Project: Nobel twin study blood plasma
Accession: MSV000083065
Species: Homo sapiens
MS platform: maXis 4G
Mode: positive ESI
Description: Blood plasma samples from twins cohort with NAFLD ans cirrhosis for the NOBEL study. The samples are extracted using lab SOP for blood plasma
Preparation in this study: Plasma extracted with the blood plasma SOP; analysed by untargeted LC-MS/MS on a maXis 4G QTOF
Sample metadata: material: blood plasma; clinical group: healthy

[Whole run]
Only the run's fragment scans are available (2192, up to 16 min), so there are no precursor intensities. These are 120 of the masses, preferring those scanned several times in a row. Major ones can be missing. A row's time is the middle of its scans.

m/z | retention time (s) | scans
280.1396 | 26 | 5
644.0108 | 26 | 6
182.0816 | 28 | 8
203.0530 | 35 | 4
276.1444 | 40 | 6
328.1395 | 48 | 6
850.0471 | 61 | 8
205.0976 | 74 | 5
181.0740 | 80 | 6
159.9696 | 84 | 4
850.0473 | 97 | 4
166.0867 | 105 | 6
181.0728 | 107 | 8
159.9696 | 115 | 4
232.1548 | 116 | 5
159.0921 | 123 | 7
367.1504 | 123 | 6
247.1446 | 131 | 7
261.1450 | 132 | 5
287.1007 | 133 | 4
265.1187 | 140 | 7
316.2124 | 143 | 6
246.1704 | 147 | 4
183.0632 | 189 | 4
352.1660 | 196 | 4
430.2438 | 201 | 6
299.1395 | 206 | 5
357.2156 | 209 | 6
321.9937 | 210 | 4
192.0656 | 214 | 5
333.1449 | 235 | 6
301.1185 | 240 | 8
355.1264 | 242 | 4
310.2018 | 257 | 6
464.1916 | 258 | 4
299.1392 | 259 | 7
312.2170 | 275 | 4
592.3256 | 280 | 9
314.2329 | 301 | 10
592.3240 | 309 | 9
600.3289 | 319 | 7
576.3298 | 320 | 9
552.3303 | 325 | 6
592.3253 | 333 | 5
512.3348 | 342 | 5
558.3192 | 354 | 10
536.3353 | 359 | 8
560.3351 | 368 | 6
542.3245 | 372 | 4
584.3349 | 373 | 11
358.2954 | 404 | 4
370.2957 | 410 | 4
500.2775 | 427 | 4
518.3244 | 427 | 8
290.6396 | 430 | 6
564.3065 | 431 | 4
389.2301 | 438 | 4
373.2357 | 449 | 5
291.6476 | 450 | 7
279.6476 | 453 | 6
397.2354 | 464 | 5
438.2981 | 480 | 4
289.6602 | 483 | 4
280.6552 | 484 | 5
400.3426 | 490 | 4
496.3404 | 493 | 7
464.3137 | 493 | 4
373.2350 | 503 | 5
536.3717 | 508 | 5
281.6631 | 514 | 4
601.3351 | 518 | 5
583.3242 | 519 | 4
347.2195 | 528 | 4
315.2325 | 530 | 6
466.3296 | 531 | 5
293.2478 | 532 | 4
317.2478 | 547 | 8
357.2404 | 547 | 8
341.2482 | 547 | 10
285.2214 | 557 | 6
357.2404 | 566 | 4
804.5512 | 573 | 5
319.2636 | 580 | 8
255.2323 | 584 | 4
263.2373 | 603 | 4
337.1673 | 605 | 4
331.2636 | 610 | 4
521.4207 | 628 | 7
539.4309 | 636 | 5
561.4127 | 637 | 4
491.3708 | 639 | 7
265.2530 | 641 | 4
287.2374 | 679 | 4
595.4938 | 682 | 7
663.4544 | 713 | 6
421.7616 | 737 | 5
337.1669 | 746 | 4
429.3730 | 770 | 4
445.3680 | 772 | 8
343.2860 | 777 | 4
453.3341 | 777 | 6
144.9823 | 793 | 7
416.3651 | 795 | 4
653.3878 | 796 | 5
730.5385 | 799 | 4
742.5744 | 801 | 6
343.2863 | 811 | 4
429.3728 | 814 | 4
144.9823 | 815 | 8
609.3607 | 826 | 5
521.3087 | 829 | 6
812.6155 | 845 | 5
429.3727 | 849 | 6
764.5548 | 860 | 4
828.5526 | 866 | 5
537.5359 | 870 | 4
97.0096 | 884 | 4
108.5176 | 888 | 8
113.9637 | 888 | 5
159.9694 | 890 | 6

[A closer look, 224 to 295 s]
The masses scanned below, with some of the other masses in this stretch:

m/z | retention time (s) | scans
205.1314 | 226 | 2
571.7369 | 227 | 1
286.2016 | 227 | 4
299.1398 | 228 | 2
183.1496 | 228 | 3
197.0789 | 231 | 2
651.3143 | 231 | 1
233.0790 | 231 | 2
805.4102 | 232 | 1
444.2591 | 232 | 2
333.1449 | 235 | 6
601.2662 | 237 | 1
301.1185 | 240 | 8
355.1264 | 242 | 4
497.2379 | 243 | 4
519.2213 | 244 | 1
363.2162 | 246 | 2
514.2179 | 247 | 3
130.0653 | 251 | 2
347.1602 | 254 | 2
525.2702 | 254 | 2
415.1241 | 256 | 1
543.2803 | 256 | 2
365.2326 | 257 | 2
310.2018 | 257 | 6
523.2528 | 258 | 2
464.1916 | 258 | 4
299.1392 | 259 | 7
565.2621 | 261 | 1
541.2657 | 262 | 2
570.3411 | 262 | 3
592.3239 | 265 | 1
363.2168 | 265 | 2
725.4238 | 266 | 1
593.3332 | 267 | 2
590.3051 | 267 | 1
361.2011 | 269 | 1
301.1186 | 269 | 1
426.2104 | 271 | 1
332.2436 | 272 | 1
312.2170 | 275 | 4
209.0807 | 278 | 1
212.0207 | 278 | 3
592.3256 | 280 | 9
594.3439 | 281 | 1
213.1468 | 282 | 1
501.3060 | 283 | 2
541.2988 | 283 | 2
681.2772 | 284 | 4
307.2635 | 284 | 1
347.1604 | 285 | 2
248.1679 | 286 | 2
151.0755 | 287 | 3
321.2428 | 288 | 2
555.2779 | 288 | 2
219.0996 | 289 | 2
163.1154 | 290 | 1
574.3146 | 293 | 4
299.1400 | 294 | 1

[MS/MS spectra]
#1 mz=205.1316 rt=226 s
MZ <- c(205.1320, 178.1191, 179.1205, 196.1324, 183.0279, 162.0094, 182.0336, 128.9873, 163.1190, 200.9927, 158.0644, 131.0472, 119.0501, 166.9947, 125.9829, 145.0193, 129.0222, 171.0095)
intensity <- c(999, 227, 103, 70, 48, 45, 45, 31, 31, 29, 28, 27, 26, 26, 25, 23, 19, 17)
Ion formula C10H18N2NaO+; adduct and structure open. This scan alone may not settle the call.

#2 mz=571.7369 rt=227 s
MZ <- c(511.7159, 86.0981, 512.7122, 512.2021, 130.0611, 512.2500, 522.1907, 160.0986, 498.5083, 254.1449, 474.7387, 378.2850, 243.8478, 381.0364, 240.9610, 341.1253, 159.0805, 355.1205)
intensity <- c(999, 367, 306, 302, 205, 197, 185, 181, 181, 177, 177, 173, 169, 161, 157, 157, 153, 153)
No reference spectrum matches. No confident formula. Neutral losses: C2H4O2 to 511.7159.

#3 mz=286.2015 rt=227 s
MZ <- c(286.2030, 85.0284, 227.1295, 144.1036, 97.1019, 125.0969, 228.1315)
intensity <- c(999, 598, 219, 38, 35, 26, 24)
Fragments are those of a acylcarnitine. Mass fits CAR 8:1, C15H27NO4, as [M+H]+.
Peak formulas, by exact mass:
  85.0284 C4H5O2+
  97.1019 C7H13+ (C8H15NO4 lost)
  125.0969 C8H13O+ (C7H15NO3 lost)
  286.2030 C15H28NO4+ precursor

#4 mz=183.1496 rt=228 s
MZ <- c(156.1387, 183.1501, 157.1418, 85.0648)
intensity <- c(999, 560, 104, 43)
C10H19N2O+; most likely C10H18N2O as [M+H]+. No structure assigned.
Peak formulas, by exact mass:
  85.0648 C5H9O+ (C5H10N2 lost)
  156.1387 C9H18NO+ (HCN lost)
  183.1501 C10H19N2O+ precursor

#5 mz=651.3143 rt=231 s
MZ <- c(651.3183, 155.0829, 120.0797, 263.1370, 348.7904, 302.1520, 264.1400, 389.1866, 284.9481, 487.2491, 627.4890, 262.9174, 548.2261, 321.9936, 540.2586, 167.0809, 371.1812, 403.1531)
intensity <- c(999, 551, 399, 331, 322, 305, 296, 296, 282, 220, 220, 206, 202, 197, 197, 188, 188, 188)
Best ion formula, uncertain: C33H43N6O8+.

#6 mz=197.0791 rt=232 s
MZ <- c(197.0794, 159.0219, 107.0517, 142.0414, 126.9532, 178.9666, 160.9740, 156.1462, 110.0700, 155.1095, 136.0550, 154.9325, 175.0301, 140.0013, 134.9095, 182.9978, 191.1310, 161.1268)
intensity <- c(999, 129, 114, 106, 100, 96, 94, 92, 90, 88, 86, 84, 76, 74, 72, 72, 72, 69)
Best ion formula, uncertain: C8H14NaO4+. This ion alone may not settle the call.

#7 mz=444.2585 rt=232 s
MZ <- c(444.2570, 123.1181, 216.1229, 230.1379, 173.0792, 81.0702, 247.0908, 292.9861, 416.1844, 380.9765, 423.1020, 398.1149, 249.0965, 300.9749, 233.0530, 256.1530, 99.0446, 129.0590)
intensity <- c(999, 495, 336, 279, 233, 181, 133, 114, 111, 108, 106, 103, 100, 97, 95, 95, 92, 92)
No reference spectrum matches. No confident formula. Small ions: 99.0446 C5H7O2+, 81.0702 C6H9+.

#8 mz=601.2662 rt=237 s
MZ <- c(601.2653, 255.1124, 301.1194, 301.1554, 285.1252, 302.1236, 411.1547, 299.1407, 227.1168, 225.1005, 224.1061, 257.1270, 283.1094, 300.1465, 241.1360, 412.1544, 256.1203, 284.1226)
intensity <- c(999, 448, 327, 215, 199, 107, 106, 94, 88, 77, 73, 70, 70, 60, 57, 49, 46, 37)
C33H37N4O7+; most likely C33H36N4O7 as [M+H]+. No structure assigned.
Peak formulas, by exact mass:
  224.1061 C13H12N4+•
  225.1005 C11H15NO4+•
  255.1124 C15H15N2O2+
  256.1203 C15H16N2O2+•
  257.1270 C12H19NO5+•
  285.1252 C19H15N3+•
  299.1407 C17H19N2O3+
  300.1465 C17H20N2O3+•
  301.1194 C16H17N2O4+
  301.1554 C17H21N2O3+
  411.1547 C22H23N2O6+ (C11H14N2O lost)
  412.1544 C26H22NO4+ (C7H15N3O3 lost)
  601.2653 C33H37N4O7+ precursor

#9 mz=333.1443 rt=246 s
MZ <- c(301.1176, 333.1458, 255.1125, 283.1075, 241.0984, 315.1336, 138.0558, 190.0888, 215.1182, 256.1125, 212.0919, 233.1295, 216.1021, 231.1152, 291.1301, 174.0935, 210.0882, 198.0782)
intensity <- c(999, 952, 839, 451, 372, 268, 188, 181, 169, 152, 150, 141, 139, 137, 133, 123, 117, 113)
C17H21N2O5+; most likely C17H20N2O5 as [M+H]+. No structure assigned.
Peak formulas, by exact mass:
  138.0558 C7H8NO2+ (C10H13NO3 lost)
  198.0782 C12H10N2O+•
  210.0882 C11H14O4+•
  212.0919 C10H14NO4+ (C7H7NO lost)
  215.1182 C13H15N2O+ (C4H6O4 lost)
  216.1021 C13H14NO2+ (C4H7NO3 lost)
  233.1295 C13H17N2O2+ (C4H4O3 lost)
  241.0984 C14H13N2O2+ (C3H8O3 lost)
  255.1125 C15H15N2O2+ (C2H6O3 lost)
  283.1075 C16H15N2O3+
  301.1176 C16H17N2O4+ (CH4O lost)
  315.1336 C17H19N2O4+ (H2O lost)
  333.1458 C17H21N2O5+ precursor

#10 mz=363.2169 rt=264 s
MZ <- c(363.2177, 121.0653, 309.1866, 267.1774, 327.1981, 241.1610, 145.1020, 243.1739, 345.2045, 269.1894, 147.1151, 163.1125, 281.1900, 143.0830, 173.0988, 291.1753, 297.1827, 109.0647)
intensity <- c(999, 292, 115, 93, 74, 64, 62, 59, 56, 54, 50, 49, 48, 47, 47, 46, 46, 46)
Likely Hydrocortisone, CC12CCC(=O)C=C1CCC1C2C(O)CC2(C)C1CCC2(O)C(=O)CO (C21H30O5, [M+H]+). Class: Steroids and steroid derivatives.
Peak formulas, by exact mass:
  109.0647 C7H9O+
  121.0653 C8H9O+
  145.1020 C11H13+
  163.1125 C11H15O+
  243.1739 C17H23O+ (C4H8O4 lost)
  269.1894 C19H25O+ (C2H6O4 lost)
  281.1900 C20H25O+
  291.1753 C21H23O+
  309.1866 C21H25O2+ (3 H2O lost)
  363.2177 C21H31O5+ precursor
Candidates for C21H30O5 [M+H]+, with the chance of each:
  Hydrocortisone, CC12CCC(=O)C=C1CCC1C2C(O)CC2(C)C1CCC2(O)C(=O)CO (72%)
  CC12CCC(=O)C=C1CCC1(O)C2CCC2(C)C1CCC2(O)C(=O)CO (4%)
  something else (24%)

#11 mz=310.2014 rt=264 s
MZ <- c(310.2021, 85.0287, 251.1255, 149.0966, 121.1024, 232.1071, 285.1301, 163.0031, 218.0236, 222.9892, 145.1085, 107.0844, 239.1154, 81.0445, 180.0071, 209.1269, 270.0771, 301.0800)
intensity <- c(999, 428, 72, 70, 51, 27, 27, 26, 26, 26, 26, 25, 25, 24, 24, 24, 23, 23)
Ion formula C17H28NO4+; adduct and structure open.
Peak formulas, by exact mass:
  85.0287 C4H5O2+
  149.0966 C10H13O+ (C7H15NO3 lost)
  310.2021 C17H28NO4+ precursor

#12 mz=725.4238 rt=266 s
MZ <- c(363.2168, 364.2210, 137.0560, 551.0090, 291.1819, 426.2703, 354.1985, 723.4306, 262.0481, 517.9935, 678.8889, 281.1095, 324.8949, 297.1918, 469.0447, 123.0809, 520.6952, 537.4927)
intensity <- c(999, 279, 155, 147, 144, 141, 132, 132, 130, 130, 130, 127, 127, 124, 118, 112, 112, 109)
Elutes with scan 10, and together they fit one molecule, C21H30O5, as [M+H]+ there and [2M+H]+ here. That would make the ion C42H61O10+.

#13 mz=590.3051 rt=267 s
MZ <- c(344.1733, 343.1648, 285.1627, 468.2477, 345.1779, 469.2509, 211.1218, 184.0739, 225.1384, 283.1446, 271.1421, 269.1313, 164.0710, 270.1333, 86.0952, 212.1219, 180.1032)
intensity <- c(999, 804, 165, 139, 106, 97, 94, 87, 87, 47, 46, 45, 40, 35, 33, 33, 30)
Best ion formula, uncertain: C33H41N4O6+. The selected precursor is its M+1 isotope peak.

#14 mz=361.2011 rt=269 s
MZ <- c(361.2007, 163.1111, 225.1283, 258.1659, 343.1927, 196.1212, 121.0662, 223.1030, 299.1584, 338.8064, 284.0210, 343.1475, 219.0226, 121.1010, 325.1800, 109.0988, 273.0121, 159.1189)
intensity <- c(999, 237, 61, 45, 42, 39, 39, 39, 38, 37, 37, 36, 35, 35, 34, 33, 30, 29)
Ion formula C21H29O5+; adduct and structure open.

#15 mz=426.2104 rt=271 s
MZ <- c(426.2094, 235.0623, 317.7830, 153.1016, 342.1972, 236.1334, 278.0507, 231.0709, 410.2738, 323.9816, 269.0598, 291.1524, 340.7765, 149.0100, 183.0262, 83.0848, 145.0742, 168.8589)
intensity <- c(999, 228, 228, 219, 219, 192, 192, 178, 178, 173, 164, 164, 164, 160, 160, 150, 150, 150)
Best ion formula, uncertain: C19H33NNaO8+. This scan alone may not settle the call. Some main peaks are unassigned, so the spectrum may be mixed.

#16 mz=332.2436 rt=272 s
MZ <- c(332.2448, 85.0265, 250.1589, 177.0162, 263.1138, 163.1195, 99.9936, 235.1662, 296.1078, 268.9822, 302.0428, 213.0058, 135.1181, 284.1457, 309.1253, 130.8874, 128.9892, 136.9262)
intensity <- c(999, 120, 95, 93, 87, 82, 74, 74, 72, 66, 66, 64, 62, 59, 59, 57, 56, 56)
Ion formula C17H34NO5+; adduct and structure open. This scan alone may not settle the call.

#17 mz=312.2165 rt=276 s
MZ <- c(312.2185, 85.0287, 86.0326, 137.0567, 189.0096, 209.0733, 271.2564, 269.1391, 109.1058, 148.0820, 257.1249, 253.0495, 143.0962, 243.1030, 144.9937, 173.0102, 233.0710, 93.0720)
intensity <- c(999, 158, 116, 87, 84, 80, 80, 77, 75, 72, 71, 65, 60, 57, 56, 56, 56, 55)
Best ion formula, uncertain: C17H30NO4+. This scan alone may not settle the call.

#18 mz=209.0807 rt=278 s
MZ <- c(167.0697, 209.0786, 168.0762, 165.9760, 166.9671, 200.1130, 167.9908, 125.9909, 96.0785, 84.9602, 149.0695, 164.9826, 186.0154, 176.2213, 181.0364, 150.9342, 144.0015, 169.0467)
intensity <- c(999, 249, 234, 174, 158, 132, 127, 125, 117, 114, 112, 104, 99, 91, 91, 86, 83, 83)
Best ion formula, uncertain: C11H13O4+.

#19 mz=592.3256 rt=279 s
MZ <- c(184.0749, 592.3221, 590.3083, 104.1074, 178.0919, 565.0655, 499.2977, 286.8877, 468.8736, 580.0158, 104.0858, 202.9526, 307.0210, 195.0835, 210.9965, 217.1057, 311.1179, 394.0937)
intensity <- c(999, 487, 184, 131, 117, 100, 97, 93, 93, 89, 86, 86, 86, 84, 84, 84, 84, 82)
Best ion formula, uncertain: C28H51NO10P+. This scan alone may not settle the call.

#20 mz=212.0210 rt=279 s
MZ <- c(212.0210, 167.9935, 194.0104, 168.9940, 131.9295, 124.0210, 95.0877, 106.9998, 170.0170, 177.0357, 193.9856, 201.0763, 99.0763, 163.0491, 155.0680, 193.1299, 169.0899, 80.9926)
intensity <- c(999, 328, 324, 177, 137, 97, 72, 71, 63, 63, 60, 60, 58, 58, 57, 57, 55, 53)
Best ion formula, uncertain: C9H10NOS2+. This scan alone may not settle the call.

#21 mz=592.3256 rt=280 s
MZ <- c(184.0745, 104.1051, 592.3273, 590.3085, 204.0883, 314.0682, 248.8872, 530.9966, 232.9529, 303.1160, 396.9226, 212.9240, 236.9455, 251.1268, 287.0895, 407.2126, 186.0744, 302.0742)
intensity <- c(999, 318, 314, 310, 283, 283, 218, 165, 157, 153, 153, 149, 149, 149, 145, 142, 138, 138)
Best ion formula, uncertain: C28H51NO10P+. This scan alone may not settle the call.

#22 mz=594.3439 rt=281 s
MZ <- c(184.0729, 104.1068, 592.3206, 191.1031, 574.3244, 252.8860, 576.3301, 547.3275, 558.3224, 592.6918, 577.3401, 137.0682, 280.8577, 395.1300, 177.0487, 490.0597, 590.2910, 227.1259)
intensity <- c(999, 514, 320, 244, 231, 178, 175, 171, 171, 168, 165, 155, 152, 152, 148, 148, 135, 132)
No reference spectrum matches. No confident formula. Neutral losses: 2 H2O to 558.3224. Small ions: 104.1068 C5H14NO+.

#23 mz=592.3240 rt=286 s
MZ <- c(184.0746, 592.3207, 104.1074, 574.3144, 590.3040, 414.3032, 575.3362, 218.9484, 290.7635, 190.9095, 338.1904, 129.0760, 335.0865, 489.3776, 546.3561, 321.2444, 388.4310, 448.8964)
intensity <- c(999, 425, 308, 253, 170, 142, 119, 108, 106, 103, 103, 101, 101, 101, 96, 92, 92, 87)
C28H51NO10P+; most likely C28H50NO10P as [M+H]+. No structure assigned.

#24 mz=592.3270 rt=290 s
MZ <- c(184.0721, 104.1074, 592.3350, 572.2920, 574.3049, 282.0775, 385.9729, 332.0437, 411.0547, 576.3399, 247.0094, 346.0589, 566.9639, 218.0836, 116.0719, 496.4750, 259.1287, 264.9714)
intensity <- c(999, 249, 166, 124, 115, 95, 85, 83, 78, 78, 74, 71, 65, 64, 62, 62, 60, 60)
Best ion formula, uncertain: C28H51NO10P+. This scan alone may not settle the call.

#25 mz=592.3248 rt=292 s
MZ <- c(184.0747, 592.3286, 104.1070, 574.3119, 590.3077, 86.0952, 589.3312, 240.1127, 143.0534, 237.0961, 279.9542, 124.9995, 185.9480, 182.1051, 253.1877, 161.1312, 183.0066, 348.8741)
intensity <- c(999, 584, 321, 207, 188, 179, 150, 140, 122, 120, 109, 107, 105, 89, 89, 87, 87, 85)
C28H51NO10P+; most likely C28H50NO10P as [M+H]+. No structure assigned.

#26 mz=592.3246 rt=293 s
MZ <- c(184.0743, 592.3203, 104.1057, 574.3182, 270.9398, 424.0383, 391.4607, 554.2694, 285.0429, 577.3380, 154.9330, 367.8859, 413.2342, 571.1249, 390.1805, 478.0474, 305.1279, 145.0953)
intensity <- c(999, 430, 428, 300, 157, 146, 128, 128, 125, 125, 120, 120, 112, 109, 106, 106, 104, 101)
C28H51NO10P+; most likely C28H50NO10P as [M+H]+. No structure assigned.

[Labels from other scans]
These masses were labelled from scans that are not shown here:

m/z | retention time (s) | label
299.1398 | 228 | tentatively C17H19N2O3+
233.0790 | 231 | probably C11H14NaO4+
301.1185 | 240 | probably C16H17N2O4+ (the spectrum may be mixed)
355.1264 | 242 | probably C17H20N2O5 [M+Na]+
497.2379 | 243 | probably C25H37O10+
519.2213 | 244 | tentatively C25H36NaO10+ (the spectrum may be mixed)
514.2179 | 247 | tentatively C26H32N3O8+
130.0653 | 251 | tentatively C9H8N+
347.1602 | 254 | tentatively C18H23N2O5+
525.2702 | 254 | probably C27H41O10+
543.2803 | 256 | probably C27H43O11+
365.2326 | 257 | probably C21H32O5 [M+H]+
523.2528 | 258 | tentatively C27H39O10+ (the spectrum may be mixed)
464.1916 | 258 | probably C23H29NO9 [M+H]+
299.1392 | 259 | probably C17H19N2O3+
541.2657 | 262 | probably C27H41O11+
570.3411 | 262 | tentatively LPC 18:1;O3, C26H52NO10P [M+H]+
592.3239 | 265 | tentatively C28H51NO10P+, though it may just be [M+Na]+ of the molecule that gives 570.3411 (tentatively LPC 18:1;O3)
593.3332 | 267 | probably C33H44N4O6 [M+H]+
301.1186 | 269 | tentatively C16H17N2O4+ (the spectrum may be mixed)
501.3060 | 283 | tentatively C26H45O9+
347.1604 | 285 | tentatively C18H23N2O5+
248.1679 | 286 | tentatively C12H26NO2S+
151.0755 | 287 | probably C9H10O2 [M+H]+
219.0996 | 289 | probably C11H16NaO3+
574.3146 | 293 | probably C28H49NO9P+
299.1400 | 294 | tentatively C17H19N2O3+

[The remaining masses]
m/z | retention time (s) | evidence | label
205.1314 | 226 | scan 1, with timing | probably [M+Na]+ of the molecule that gives 183.1496 (C10H18N2O)
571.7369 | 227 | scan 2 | unlabelled
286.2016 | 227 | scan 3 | CAR 8:1, C15H27NO4 [M+H]+
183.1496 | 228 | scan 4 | probably C10H18N2O [M+H]+
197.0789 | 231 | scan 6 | tentatively C8H14NaO4+
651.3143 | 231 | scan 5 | tentatively C33H43N6O8+
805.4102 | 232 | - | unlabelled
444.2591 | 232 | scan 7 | unlabelled
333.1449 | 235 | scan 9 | probably C17H20N2O5 [M+H]+
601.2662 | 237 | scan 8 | probably C33H36N4O7 [M+H]+
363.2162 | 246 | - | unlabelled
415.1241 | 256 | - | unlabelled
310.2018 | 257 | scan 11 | C17H28NO4+
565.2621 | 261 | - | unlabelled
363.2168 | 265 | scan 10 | likely Hydrocortisone, C21H30O5 [M+H]+
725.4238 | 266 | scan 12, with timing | probably [2M+H]+ of the molecule that gives 363.2168 (likely Hydrocortisone)
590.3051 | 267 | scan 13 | perhaps an isotope peak of C33H41N4O6+
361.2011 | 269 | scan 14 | probably C21H29O5+
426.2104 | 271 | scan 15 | tentatively C19H33NNaO8+ (the spectrum may be mixed)
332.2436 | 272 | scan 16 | probably C17H34NO5+
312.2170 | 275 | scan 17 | tentatively C17H30NO4+
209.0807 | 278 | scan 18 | tentatively C11H13O4+
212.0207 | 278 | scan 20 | tentatively C9H10NOS2+
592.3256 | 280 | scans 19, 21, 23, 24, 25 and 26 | probably C28H50NO10P [M+H]+
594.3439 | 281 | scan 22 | unlabelled
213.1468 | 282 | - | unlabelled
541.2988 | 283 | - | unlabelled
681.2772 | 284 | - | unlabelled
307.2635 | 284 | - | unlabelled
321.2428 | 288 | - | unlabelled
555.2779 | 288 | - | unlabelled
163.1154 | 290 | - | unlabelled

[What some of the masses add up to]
- At 228 s, 2 masses probably come from one molecule, C10H18N2O: 183.1496 [M+H]+ and 205.1314 [M+Na]+.
- At 265 s, 2 masses probably come from one molecule, likely Hydrocortisone (C21H30O5): 363.2168 [M+H]+ and 725.4238 [2M+H]+.